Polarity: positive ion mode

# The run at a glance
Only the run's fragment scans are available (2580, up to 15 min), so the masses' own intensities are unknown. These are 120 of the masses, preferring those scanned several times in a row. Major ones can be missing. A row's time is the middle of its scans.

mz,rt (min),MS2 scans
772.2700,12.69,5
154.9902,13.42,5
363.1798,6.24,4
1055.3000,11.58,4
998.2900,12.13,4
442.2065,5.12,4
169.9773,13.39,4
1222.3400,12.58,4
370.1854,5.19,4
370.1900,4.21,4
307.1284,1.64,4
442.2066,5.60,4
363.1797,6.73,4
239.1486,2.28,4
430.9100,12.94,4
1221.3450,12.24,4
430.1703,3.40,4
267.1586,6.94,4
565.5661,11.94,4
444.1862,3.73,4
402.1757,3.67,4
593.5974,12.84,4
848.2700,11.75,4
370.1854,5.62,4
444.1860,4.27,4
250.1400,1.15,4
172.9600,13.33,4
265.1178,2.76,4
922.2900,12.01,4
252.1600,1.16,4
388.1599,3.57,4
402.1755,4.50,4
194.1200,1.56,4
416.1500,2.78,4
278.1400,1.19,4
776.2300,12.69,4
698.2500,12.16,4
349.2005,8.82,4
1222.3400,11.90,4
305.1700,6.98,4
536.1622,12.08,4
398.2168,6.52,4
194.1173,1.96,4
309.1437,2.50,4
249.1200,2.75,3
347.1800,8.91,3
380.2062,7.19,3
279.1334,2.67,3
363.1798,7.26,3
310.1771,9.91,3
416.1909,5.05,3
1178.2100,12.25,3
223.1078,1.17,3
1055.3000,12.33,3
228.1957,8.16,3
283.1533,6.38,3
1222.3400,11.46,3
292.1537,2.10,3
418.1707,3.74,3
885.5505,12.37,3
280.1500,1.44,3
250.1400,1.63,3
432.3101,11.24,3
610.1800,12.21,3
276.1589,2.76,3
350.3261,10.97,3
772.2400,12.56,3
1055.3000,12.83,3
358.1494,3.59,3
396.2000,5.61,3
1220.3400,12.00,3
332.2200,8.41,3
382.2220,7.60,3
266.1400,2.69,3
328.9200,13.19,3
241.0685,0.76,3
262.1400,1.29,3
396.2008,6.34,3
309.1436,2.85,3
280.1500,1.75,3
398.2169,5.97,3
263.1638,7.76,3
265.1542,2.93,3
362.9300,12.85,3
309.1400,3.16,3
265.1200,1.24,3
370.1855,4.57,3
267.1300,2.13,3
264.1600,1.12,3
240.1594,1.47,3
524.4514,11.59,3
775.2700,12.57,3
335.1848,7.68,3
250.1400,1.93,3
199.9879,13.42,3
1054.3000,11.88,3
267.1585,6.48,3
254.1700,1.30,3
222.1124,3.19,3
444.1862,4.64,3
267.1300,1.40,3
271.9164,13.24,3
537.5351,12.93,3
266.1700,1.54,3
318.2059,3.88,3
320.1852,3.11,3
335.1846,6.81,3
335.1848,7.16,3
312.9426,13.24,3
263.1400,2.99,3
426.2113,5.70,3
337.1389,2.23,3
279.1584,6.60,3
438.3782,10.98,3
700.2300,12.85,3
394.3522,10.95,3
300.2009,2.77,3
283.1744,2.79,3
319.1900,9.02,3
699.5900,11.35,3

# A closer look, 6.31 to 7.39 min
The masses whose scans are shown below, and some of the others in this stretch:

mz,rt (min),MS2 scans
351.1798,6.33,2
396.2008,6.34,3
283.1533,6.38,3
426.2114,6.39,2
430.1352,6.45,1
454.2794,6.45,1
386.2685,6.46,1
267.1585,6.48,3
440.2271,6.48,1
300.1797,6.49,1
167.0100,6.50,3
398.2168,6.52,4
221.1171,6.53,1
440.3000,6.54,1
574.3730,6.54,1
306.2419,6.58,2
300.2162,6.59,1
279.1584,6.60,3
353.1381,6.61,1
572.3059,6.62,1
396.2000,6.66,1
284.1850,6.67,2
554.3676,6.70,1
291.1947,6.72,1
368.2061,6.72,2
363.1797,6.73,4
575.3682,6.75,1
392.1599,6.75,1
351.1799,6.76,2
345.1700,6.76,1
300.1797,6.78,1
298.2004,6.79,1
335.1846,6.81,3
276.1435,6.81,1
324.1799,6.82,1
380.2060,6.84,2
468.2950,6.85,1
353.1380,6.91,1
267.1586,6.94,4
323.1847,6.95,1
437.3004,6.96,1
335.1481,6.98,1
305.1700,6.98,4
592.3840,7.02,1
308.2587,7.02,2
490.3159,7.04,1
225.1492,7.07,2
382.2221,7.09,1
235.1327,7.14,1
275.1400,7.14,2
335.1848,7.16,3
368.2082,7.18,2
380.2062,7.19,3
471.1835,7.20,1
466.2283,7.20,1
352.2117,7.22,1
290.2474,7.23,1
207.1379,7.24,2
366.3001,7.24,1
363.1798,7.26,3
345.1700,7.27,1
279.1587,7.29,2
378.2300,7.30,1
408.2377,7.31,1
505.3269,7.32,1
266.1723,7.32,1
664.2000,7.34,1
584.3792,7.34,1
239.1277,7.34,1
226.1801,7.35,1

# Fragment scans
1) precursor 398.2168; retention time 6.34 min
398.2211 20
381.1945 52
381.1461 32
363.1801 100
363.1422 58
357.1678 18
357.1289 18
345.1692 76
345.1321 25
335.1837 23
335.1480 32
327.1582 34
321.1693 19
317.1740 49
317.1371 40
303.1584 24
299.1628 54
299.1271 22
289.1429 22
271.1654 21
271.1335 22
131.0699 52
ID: Likely formula C20H28O7 ([M+NH4]+, ion C20H32NO7+).
Peak assignments: 398.2211 = C20H32NO7+ (precursor); 363.1801 = C20H27O6+ loss of H2O + NH3; 345.1692 = C20H25O5+ loss of 2 H2O + NH3; 335.1837 = C19H27O5+ loss of CH5NO2; 335.1480 = C18H23O6+; 327.1582 = C20H23O4+; 321.1693 = C18H25O5+ loss of C2H7NO2; 317.1740 = C19H25O4+; 317.1371 = C18H21O5+; 303.1584 = C18H23O4+; 299.1628 = C19H23O3+; 299.1271 = C18H19O4+; 289.1429 = C17H21O4+; 271.1335 = C17H19O3+; 131.0699 = C6H11O3+

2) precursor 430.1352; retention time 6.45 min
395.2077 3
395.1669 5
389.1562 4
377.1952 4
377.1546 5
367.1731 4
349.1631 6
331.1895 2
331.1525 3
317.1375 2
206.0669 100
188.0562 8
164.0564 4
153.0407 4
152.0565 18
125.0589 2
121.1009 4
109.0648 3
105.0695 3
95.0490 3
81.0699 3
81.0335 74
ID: Low-mass fragments fit 81.0335 C5H5O+. Candidate ion formulas, none certain: C19H28NO6S2+ 0.22. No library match.

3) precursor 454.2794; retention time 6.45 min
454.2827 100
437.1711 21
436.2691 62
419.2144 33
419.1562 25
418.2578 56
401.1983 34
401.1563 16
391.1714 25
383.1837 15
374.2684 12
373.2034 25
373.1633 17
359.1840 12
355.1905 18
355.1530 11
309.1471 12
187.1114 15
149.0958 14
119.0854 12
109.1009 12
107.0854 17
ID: Mass differences fit H2O to 436.2691, 2 H2O to 418.2578. Low-mass fragments fit 149.0958 C10H13O+, 119.0854 C9H11+, 109.1009 C8H13+, 107.0854 C8H11+. No formula scored well. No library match.

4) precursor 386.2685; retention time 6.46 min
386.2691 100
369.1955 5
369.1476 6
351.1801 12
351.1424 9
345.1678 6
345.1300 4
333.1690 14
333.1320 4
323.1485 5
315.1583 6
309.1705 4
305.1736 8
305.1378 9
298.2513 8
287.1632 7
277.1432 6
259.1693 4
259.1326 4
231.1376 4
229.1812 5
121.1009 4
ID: Best ion formula, uncertain: C24H36NO3+.
Peak assignments: 386.2691 = C24H36NO3+ (precursor); 298.2513 = C21H32N+ loss of C3H4O3; 287.1632 = C18H23O3+ loss of C6H13N; 259.1693 = C17H23O2+; 259.1326 = C16H19O3+; 231.1376 = C15H19O2+; 229.1812 = C16H23N+•; 121.1009 = C9H13+

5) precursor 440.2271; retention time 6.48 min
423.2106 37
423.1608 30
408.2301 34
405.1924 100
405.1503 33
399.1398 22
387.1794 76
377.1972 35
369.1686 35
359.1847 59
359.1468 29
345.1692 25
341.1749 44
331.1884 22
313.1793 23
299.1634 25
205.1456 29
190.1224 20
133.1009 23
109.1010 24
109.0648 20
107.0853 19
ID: Ion formula C22H34NO8+; adduct and structure open.
Peak assignments: 387.1794 = C22H27O6+ loss of 2 H2O + NH3; 369.1686 = C22H25O5+; 359.1847 = C21H27O5+; 359.1468 = C20H23O6+; 345.1692 = C20H25O5+; 341.1749 = C21H25O4+; 331.1884 = C20H27O4+; 313.1793 = C20H25O3+; 299.1634 = C19H23O3+; 205.1456 = C13H19NO+•; 190.1224 = C12H16NO+; 133.1009 = C10H13+; 109.1010 = C8H13+; 109.0648 = C7H9O+; 107.0853 = C8H11+

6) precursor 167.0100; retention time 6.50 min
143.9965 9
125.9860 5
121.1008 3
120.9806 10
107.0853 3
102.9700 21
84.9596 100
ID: Probably not a sample metabolite as such: calcium adduct ion, CaC3H8N2O2Na+.

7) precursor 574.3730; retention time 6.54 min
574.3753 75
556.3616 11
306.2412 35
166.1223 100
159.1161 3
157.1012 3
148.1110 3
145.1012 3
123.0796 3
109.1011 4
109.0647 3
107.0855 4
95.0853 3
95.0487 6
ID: Best ion formula, uncertain: C33H52NO7+.
Peak assignments: 574.3753 = C33H52NO7+ (precursor); 556.3616 = C33H50NO6+ loss of H2O; 306.2412 = C19H32NO2+; 166.1223 = C10H16NO+; 95.0487 = C6H7O+

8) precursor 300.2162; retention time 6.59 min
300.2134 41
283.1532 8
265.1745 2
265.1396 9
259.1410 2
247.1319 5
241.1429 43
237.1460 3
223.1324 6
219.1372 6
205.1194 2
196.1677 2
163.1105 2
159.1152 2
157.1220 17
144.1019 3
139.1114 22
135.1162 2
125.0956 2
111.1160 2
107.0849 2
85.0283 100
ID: Level 3: CAR 9:1 | C16H29NO4 | [M+H]+.
Peak assignments: 300.2134 = C16H30NO4+ (precursor); 241.1429 = C13H21O4+ loss of C3H9N; 223.1324 = C13H19O3+; 219.1372 = C14H19O2+; 157.1220 = C9H17O2+; 139.1114 = C9H15O+; 85.0283 = C4H5O2+

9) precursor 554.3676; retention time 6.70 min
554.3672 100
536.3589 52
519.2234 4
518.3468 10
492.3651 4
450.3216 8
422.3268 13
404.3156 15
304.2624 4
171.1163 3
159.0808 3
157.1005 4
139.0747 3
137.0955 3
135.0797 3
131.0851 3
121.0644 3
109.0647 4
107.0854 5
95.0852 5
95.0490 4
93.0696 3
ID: Ion formula C30H52NO8+; adduct and structure open.
Peak assignments: 554.3672 = C30H52NO8+ (precursor); 536.3589 = C30H50NO7+ loss of H2O; 518.3468 = C30H48NO6+ loss of 2 H2O; 450.3216 = C26H44NO5+; 422.3268 = C25H44NO4+; 404.3156 = C25H42NO3+; 304.2624 = C20H34NO+; 171.1163 = C13H15+; 159.0808 = C11H11O+; 157.1005 = C12H13+; 139.0747 = C8H11O2+; 137.0955 = C9H13O+; 135.0797 = C9H11O+; 131.0851 = C10H11+; 121.0644 = C8H9O+; 109.0647 = C7H9O+; 107.0854 = C8H11+; 95.0852 = C7H11+; 95.0490 = C6H7O+; 93.0696 = C7H9+

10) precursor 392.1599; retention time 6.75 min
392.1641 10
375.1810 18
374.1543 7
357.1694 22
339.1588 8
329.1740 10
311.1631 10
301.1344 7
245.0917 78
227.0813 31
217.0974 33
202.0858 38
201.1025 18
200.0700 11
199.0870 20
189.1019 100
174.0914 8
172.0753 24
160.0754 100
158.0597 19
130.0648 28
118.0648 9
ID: Likely formula C22H21N3O4 ([M+H]+, ion C22H22N3O4+).
Structure candidates for C22H21N3O4 [M+H]+, most likely first: N#CCCOc1ccc(C2OC(c3c[nH]c4ccccc34)C(=O)NC2CO)cc1 (0.22); something else (0.78)
Peak assignments: 392.1641 = C22H22N3O4+ (precursor); 301.1344 = C20H17N2O+ loss of C2H5NO3; 245.0917 = C13H13N2O3+; 227.0813 = C13H11N2O2+; 217.0974 = C12H13N2O2+; 202.0858 = C12H12NO2+; 201.1025 = C12H13N2O+; 200.0700 = C12H10NO2+; 199.0870 = C12H11N2O+; 189.1019 = C11H13N2O+; 174.0914 = C11H12NO+; 172.0753 = C11H10NO+; 160.0754 = C10H10NO+; 158.0597 = C10H8NO+; 130.0648 = C9H8N+; 118.0648 = C8H8N+

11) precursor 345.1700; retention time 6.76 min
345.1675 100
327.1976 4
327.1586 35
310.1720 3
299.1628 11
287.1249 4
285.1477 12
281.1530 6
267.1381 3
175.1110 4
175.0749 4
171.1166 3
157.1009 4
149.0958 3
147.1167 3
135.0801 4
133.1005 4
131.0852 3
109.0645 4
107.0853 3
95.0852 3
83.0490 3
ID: Ion formula C20H25O5+; adduct and structure open.
Peak assignments: 345.1675 = C20H25O5+ (precursor); 327.1586 = C20H23O4+ loss of H2O; 299.1628 = C19H23O3+ loss of CH2O2; 285.1477 = C18H21O3+ loss of C2H4O2; 281.1530 = C19H21O2+ loss of CH2O2 + H2O; 267.1381 = C18H19O2+ loss of C2H6O3; 175.1110 = C12H15O+; 175.0749 = C11H11O2+; 171.1166 = C13H15+; 157.1009 = C12H13+; 149.0958 = C10H13O+; 147.1167 = C11H15+; 135.0801 = C9H11O+; 133.1005 = C10H13+; 131.0852 = C10H11+; 109.0645 = C7H9O+; 107.0853 = C8H11+; 95.0852 = C7H11+; 83.0490 = C5H7O+

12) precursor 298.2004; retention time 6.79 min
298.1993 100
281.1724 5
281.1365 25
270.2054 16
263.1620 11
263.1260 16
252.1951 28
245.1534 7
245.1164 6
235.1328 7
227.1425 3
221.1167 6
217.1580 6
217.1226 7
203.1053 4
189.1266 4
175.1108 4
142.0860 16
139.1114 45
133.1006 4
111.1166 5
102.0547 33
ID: Ion formula C16H28NO4+; adduct and structure open.
Peak assignments: 298.1993 = C16H28NO4+ (precursor); 270.2054 = C15H28NO3+ loss of CO; 252.1951 = C15H26NO2+ loss of CH2O2; 245.1534 = C16H21O2+ loss of 2 H2O + NH3; 235.1328 = C14H19O3+; 227.1425 = C16H19O+; 221.1167 = C13H17O3+; 217.1580 = C15H21O+; 217.1226 = C14H17O2+; 189.1266 = C13H17O+; 142.0860 = C7H12NO2+; 139.1114 = C9H15O+; 133.1006 = C10H13+; 111.1166 = C8H15+; 102.0547 = C4H8NO2+

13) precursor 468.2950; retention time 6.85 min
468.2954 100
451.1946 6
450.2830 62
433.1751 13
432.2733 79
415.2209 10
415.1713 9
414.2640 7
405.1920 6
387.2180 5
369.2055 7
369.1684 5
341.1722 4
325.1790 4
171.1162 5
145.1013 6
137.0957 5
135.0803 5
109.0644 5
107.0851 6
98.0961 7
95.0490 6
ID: Ion formula C25H42NO7+; adduct and structure open.
Peak assignments: 468.2954 = C25H42NO7+ (precursor); 450.2830 = C25H40NO6+ loss of H2O; 432.2733 = C25H38NO5+ loss of 2 H2O; 414.2640 = C25H36NO4+ loss of 3 H2O; 369.2055 = C23H29O4+; 171.1162 = C13H15+; 145.1013 = C11H13+; 137.0957 = C9H13O+; 135.0803 = C9H11O+; 109.0644 = C7H9O+; 107.0851 = C8H11+; 98.0961 = C6H12N+; 95.0490 = C6H7O+

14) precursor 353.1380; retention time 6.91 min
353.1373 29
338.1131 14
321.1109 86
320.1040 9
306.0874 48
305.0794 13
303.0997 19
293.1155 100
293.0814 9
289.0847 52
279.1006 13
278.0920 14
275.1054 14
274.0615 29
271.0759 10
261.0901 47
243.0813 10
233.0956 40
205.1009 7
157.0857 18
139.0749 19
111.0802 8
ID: Ion formula C21H21O5+; adduct and structure open.
Peak assignments: 353.1373 = C21H21O5+ (precursor); 338.1131 = C20H18O5+•; 321.1109 = C20H17O4+ loss of CH4O; 306.0874 = C19H14O4+•; 305.0794 = C19H13O4+; 303.0997 = C20H15O3+; 293.1155 = C19H17O3+ loss of C2H4O2; 293.0814 = C18H13O4+ loss of C3H8O; 289.0847 = C19H13O3+; 279.1006 = C18H15O3+ loss of C3H6O2; 278.0920 = C18H14O3+•; 275.1054 = C19H15O2+ loss of C2H6O3; 274.0615 = C18H10O3+•; 271.0759 = C19H11O2+; 261.0901 = C18H13O2+ loss of C3H8O3; 233.0956 = C17H13O+; 205.1009 = C16H13+; 157.0857 = C8H13O3+; 139.0749 = C8H11O2+; 111.0802 = C7H11O+

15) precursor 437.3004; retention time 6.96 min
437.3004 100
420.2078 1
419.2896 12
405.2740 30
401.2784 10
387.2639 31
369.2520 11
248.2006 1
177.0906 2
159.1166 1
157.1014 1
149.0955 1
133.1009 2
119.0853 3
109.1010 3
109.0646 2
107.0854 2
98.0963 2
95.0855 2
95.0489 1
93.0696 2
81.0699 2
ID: Likely formula C24H40N2O5 ([M+H]+, ion C24H41N2O5+).
Peak assignments: 437.3004 = C24H41N2O5+ (precursor); 419.2896 = C24H39N2O4+ loss of H2O; 405.2740 = C23H37N2O4+ loss of CH4O; 401.2784 = C24H37N2O3+ loss of 2 H2O; 387.2639 = C23H35N2O3+; 369.2520 = C23H33N2O2+; 177.0906 = C11H13O2+; 149.0955 = C10H13O+; 133.1009 = C10H13+; 119.0853 = C9H11+; 109.1010 = C8H13+; 109.0646 = C7H9O+; 107.0854 = C8H11+; 98.0963 = C6H12N+; 95.0855 = C7H11+; 95.0489 = C6H7O+; 93.0696 = C7H9+; 81.0699 = C6H9+

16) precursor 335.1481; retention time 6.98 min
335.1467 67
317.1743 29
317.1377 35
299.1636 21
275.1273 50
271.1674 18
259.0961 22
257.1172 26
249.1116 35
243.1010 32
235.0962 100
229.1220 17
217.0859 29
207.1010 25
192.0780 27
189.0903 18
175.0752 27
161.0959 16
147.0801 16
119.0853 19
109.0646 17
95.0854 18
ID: Ion formula C18H23O6+; adduct and structure open.
Peak assignments: 335.1467 = C18H23O6+ (precursor); 317.1377 = C18H21O5+ loss of H2O; 275.1273 = C16H19O4+ loss of C2H4O2; 259.0961 = C15H15O4+ loss of C3H8O2; 257.1172 = C16H17O3+ loss of C2H6O3; 249.1116 = C14H17O4+ loss of C4H6O2; 243.1010 = C15H15O3+ loss of C3H8O3; 235.0962 = C13H15O4+; 229.1220 = C15H17O2+; 217.0859 = C13H13O3+; 207.1010 = C12H15O3+; 192.0780 = C11H12O3+•; 189.0903 = C12H13O2+; 175.0752 = C11H11O2+; 161.0959 = C11H13O+; 147.0801 = C10H11O+; 119.0853 = C9H11+; 109.0646 = C7H9O+; 95.0854 = C7H11+

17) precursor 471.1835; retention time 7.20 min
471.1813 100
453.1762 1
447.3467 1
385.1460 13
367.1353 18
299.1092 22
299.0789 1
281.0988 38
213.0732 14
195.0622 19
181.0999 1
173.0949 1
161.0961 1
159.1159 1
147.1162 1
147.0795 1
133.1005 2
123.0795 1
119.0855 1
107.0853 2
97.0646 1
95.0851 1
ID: [M+Na]+ of C20H32O11, probably CC(O)CC(=O)OC(C)CC(=O)OC(C)CC(=O)OC(C)CC(=O)OC(C)CC(=O)O. Likely class: Carboxylic acids and derivatives.
Structure candidates for C20H32O11 [M+Na]+, most likely first: CC(O)CC(=O)OC(C)CC(=O)OC(C)CC(=O)OC(C)CC(=O)OC(C)CC(=O)O (0.77); something else (0.23)
Peak assignments: 471.1813 = C20H32NaO11+ (precursor); 385.1460 = C16H26NaO9+ loss of C4H6O2; 367.1353 = C16H24NaO8+; 299.1092 = C12H20NaO7+; 281.0988 = C12H18NaO6+; 213.0732 = C8H14NaO5+; 195.0622 = C8H12NaO4+; 133.1005 = C10H13+; 107.0853 = C8H11+

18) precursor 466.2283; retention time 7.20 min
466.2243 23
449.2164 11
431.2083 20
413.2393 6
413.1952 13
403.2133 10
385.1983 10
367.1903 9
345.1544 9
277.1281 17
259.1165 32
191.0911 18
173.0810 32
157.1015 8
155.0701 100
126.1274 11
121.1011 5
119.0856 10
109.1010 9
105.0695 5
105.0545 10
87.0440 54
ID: Comes out with scan 17, and together they fit one molecule, C20H32O11, as [M+Na]+ there and [M+NH4]+ here. Tentatively CC(O)CC(=O)OC(C)CC(=O)OC(C)CC(=O)OC(C)CC(=O)OC(C)CC(=O)O or a related isomer (C20H32O11, [M+NH4]+).
Structure candidates for C20H32O11 [M+NH4]+, most likely first: CC(O)CC(=O)OC(C)CC(=O)OC(C)CC(=O)OC(C)CC(=O)OC(C)CC(=O)O (0.29); something else (0.71)
Peak assignments: 466.2243 = C20H36NO11+ (precursor); 345.1544 = C16H25O8+; 277.1281 = C12H21O7+; 259.1165 = C12H19O6+; 191.0911 = C8H15O5+; 173.0810 = C8H13O4+; 157.1015 = C12H13+; 155.0701 = C8H11O3+; 121.1011 = C9H13+; 119.0856 = C9H11+; 109.1010 = C8H13+; 105.0695 = C8H9+; 105.0545 = C4H9O3+; 87.0440 = C4H7O2+

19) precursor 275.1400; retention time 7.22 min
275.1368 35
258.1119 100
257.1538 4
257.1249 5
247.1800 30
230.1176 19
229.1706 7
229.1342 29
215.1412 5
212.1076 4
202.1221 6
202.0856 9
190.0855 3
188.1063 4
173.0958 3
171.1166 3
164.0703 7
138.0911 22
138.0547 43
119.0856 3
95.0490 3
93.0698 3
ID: Likely formula C15H18N2O3 ([M+H]+, ion C15H19N2O3+).
Peak assignments: 275.1368 = C15H19N2O3+ (precursor); 258.1119 = C15H16NO3+ loss of NH3; 230.1176 = C14H16NO2+ loss of CH3NO; 229.1342 = C14H17N2O+ loss of CH2O2; 202.1221 = C13H16NO+ loss of C2H3NO2; 202.0856 = C12H12NO2+ loss of C3H7NO; 164.0703 = C9H10NO2+; 138.0911 = C8H12NO+; 138.0547 = C7H8NO2+

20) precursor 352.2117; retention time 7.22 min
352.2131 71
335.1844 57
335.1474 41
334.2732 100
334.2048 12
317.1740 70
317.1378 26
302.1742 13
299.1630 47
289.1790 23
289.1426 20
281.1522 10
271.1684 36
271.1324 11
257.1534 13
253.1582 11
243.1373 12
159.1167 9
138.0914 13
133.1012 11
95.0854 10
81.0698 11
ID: Likely formula C19H26O5 ([M+NH4]+, ion C19H30NO5+).
Peak assignments: 352.2131 = C19H30NO5+ (precursor); 335.1844 = C19H27O5+ loss of NH3; 317.1740 = C19H25O4+ loss of H2O + NH3; 302.1742 = C18H24NO3+; 299.1630 = C19H23O3+ loss of 2 H2O + NH3; 289.1790 = C18H25O3+ loss of CH5NO2; 289.1426 = C17H21O4+; 281.1522 = C19H21O2+; 271.1684 = C18H23O2+; 271.1324 = C17H19O3+; 257.1534 = C17H21O2+; 253.1582 = C18H21O+; 243.1373 = C16H19O2+; 159.1167 = C12H15+; 133.1012 = C10H13+; 95.0854 = C7H11+; 81.0698 = C6H9+

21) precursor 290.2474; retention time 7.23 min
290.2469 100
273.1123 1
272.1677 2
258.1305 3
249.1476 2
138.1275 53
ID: Ion formula C19H32NO+; adduct and structure open.
Peak assignments: 290.2469 = C19H32NO+ (precursor); 138.1275 = C9H16N+

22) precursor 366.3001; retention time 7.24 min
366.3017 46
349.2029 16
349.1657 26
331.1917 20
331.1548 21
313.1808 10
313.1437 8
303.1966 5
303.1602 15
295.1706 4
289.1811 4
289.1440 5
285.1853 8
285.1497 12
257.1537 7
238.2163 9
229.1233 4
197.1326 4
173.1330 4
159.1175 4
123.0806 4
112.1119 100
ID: Best ion formula, uncertain: C22H40NO3+.

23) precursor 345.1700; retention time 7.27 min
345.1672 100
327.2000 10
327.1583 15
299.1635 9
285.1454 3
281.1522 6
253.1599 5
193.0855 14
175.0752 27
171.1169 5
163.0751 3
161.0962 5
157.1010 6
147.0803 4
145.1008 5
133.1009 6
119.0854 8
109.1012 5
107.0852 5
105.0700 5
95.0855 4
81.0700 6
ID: Ion formula C20H25O5+; adduct and structure open.
Peak assignments: 345.1672 = C20H25O5+ (precursor); 327.1583 = C20H23O4+ loss of H2O; 299.1635 = C19H23O3+ loss of CH2O2; 281.1522 = C19H21O2+ loss of CH2O2 + H2O; 193.0855 = C11H13O3+; 175.0752 = C11H11O2+; 171.1169 = C13H15+; 163.0751 = C10H11O2+; 161.0962 = C11H13O+; 157.1010 = C12H13+; 147.0803 = C10H11O+; 145.1008 = C11H13+; 133.1009 = C10H13+; 119.0854 = C9H11+; 109.1012 = C8H13+; 107.0852 = C8H11+; 105.0700 = C8H9+; 95.0855 = C7H11+; 81.0700 = C6H9+

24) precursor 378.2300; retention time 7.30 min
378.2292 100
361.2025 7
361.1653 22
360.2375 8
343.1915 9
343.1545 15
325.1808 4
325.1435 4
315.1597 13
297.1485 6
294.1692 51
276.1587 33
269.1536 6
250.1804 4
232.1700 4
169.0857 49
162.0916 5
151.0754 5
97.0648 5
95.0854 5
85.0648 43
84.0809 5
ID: Mass differences fit NH3 to 361.2025, H2O + NH3 to 343.1915. Low-mass fragments fit 97.0648 C6H9O+, 95.0854 C7H11+, 85.0648 C5H9O+, 84.0809 C5H10N+. No formula scored well. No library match.

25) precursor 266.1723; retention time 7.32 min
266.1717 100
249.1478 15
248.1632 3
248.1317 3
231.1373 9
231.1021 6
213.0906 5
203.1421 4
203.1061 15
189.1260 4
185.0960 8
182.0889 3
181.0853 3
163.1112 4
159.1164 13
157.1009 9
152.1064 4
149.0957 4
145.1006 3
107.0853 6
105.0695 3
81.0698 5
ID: Best ion formula, uncertain: C13H25NNaO3+. This ion alone may not settle the call.

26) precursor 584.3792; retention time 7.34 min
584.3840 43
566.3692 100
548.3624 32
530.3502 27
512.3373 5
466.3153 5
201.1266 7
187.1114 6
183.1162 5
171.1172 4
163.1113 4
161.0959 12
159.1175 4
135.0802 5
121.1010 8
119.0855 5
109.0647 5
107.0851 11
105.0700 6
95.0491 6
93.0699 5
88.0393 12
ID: Ion formula C31H54NO9+; adduct and structure open.
Peak assignments: 584.3840 = C31H54NO9+ (precursor); 566.3692 = C31H52NO8+ loss of H2O; 512.3373 = C31H46NO5+; 466.3153 = C26H44NO6+; 201.1266 = C14H17O+; 187.1114 = C13H15O+; 183.1162 = C14H15+; 171.1172 = C13H15+; 163.1113 = C11H15O+; 161.0959 = C11H13O+; 159.1175 = C12H15+; 135.0802 = C9H11O+; 121.1010 = C9H13+; 119.0855 = C9H11+; 109.0647 = C7H9O+; 107.0851 = C8H11+; 105.0700 = C8H9+; 95.0491 = C6H7O+; 93.0699 = C7H9+; 88.0393 = C3H6NO2+

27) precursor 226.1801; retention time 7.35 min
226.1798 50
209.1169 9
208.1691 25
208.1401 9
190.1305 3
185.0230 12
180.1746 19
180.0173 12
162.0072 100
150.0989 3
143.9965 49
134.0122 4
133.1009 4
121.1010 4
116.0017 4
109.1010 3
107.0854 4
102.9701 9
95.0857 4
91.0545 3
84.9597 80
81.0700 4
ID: Best ion formula, uncertain: C13H24NO2+. Much of the strong signal is not assigned to this ion.

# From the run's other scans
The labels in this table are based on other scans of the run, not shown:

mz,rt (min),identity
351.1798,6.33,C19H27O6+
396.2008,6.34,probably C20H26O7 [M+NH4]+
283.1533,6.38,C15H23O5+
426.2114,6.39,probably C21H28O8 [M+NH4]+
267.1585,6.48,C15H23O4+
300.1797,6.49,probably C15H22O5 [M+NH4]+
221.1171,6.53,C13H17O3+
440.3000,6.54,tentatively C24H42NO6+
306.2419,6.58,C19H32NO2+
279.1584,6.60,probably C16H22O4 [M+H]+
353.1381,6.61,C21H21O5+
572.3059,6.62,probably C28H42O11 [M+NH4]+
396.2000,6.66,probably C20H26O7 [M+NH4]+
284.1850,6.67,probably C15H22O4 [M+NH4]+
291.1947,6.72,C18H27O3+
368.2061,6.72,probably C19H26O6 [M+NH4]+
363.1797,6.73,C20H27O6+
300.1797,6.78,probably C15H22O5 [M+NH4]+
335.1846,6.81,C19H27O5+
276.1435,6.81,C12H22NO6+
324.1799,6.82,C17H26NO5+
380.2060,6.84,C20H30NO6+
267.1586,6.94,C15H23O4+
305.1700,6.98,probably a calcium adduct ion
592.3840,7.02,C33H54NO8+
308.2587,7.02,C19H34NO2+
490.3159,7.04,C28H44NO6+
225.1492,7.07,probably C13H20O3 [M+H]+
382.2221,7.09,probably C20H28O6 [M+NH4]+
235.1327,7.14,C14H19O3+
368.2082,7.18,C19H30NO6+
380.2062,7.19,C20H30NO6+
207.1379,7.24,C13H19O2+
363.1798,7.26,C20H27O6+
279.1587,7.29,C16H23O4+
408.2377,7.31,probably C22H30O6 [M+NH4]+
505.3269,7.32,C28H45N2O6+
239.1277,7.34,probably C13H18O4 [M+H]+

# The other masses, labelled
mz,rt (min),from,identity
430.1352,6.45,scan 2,unknown
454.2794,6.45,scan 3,unknown
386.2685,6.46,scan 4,tentatively C24H36NO3+
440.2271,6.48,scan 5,C22H34NO8+
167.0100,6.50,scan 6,probably a calcium adduct ion
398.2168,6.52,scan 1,probably C20H28O7 [M+NH4]+
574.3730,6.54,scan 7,tentatively C33H52NO7+
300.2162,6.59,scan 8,"CAR 9:1, C16H29NO4 [M+H]+"
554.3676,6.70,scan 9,C30H52NO8+
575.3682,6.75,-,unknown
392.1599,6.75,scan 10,probably C22H21N3O4 [M+H]+
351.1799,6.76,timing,probably [M+H]+ of the molecule that gives 368.2061 (C19H26O6)
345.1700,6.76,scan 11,C20H25O5+
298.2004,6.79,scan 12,C16H28NO4+
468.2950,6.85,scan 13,C25H42NO7+
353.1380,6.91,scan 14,C21H21O5+
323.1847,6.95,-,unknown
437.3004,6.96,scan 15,probably C24H40N2O5 [M+H]+
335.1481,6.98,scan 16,C18H23O6+
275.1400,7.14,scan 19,probably C15H18N2O3 [M+H]+
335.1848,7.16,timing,probably [M+H]+ of the molecule that gives 352.2117 (C19H26O5)
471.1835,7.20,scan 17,"likely CC(O)CC(=O)OC(C)CC(=O)OC(C)CC(=O)OC(C)CC(=O)OC(C)CC(=O)O, C20H32O11 [M+Na]+"
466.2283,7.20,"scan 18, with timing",probably [M+NH4]+ of the molecule that gives 471.1835 (C20H32O11)
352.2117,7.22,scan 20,probably C19H26O5 [M+NH4]+
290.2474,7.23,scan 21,C19H32NO+
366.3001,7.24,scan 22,tentatively C22H40NO3+
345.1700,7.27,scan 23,C20H25O5+
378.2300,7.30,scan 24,unknown
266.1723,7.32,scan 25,tentatively C13H25NNaO3+
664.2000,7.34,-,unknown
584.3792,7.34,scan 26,C31H54NO9+
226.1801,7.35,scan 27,tentatively C13H24NO2+ (the spectrum may be mixed)

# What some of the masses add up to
- At 6.72 min, 2 masses probably come from one molecule, C19H26O6: 368.2061 [M+NH4]+ and 351.1799 [M+H]+.
- At 7.20 min, 2 masses probably come from one molecule, likely CC(O)CC(=O)OC(C)CC(=O)OC(C)CC(=O)OC(C)CC(=O)OC(C)CC(=O)O (C20H32O11): 471.1835 [M+Na]+ and 466.2283 [M+NH4]+.
- At 7.22 min, 2 masses probably come from one molecule, C19H26O5: 352.2117 [M+NH4]+ and 335.1848 [M+H]+.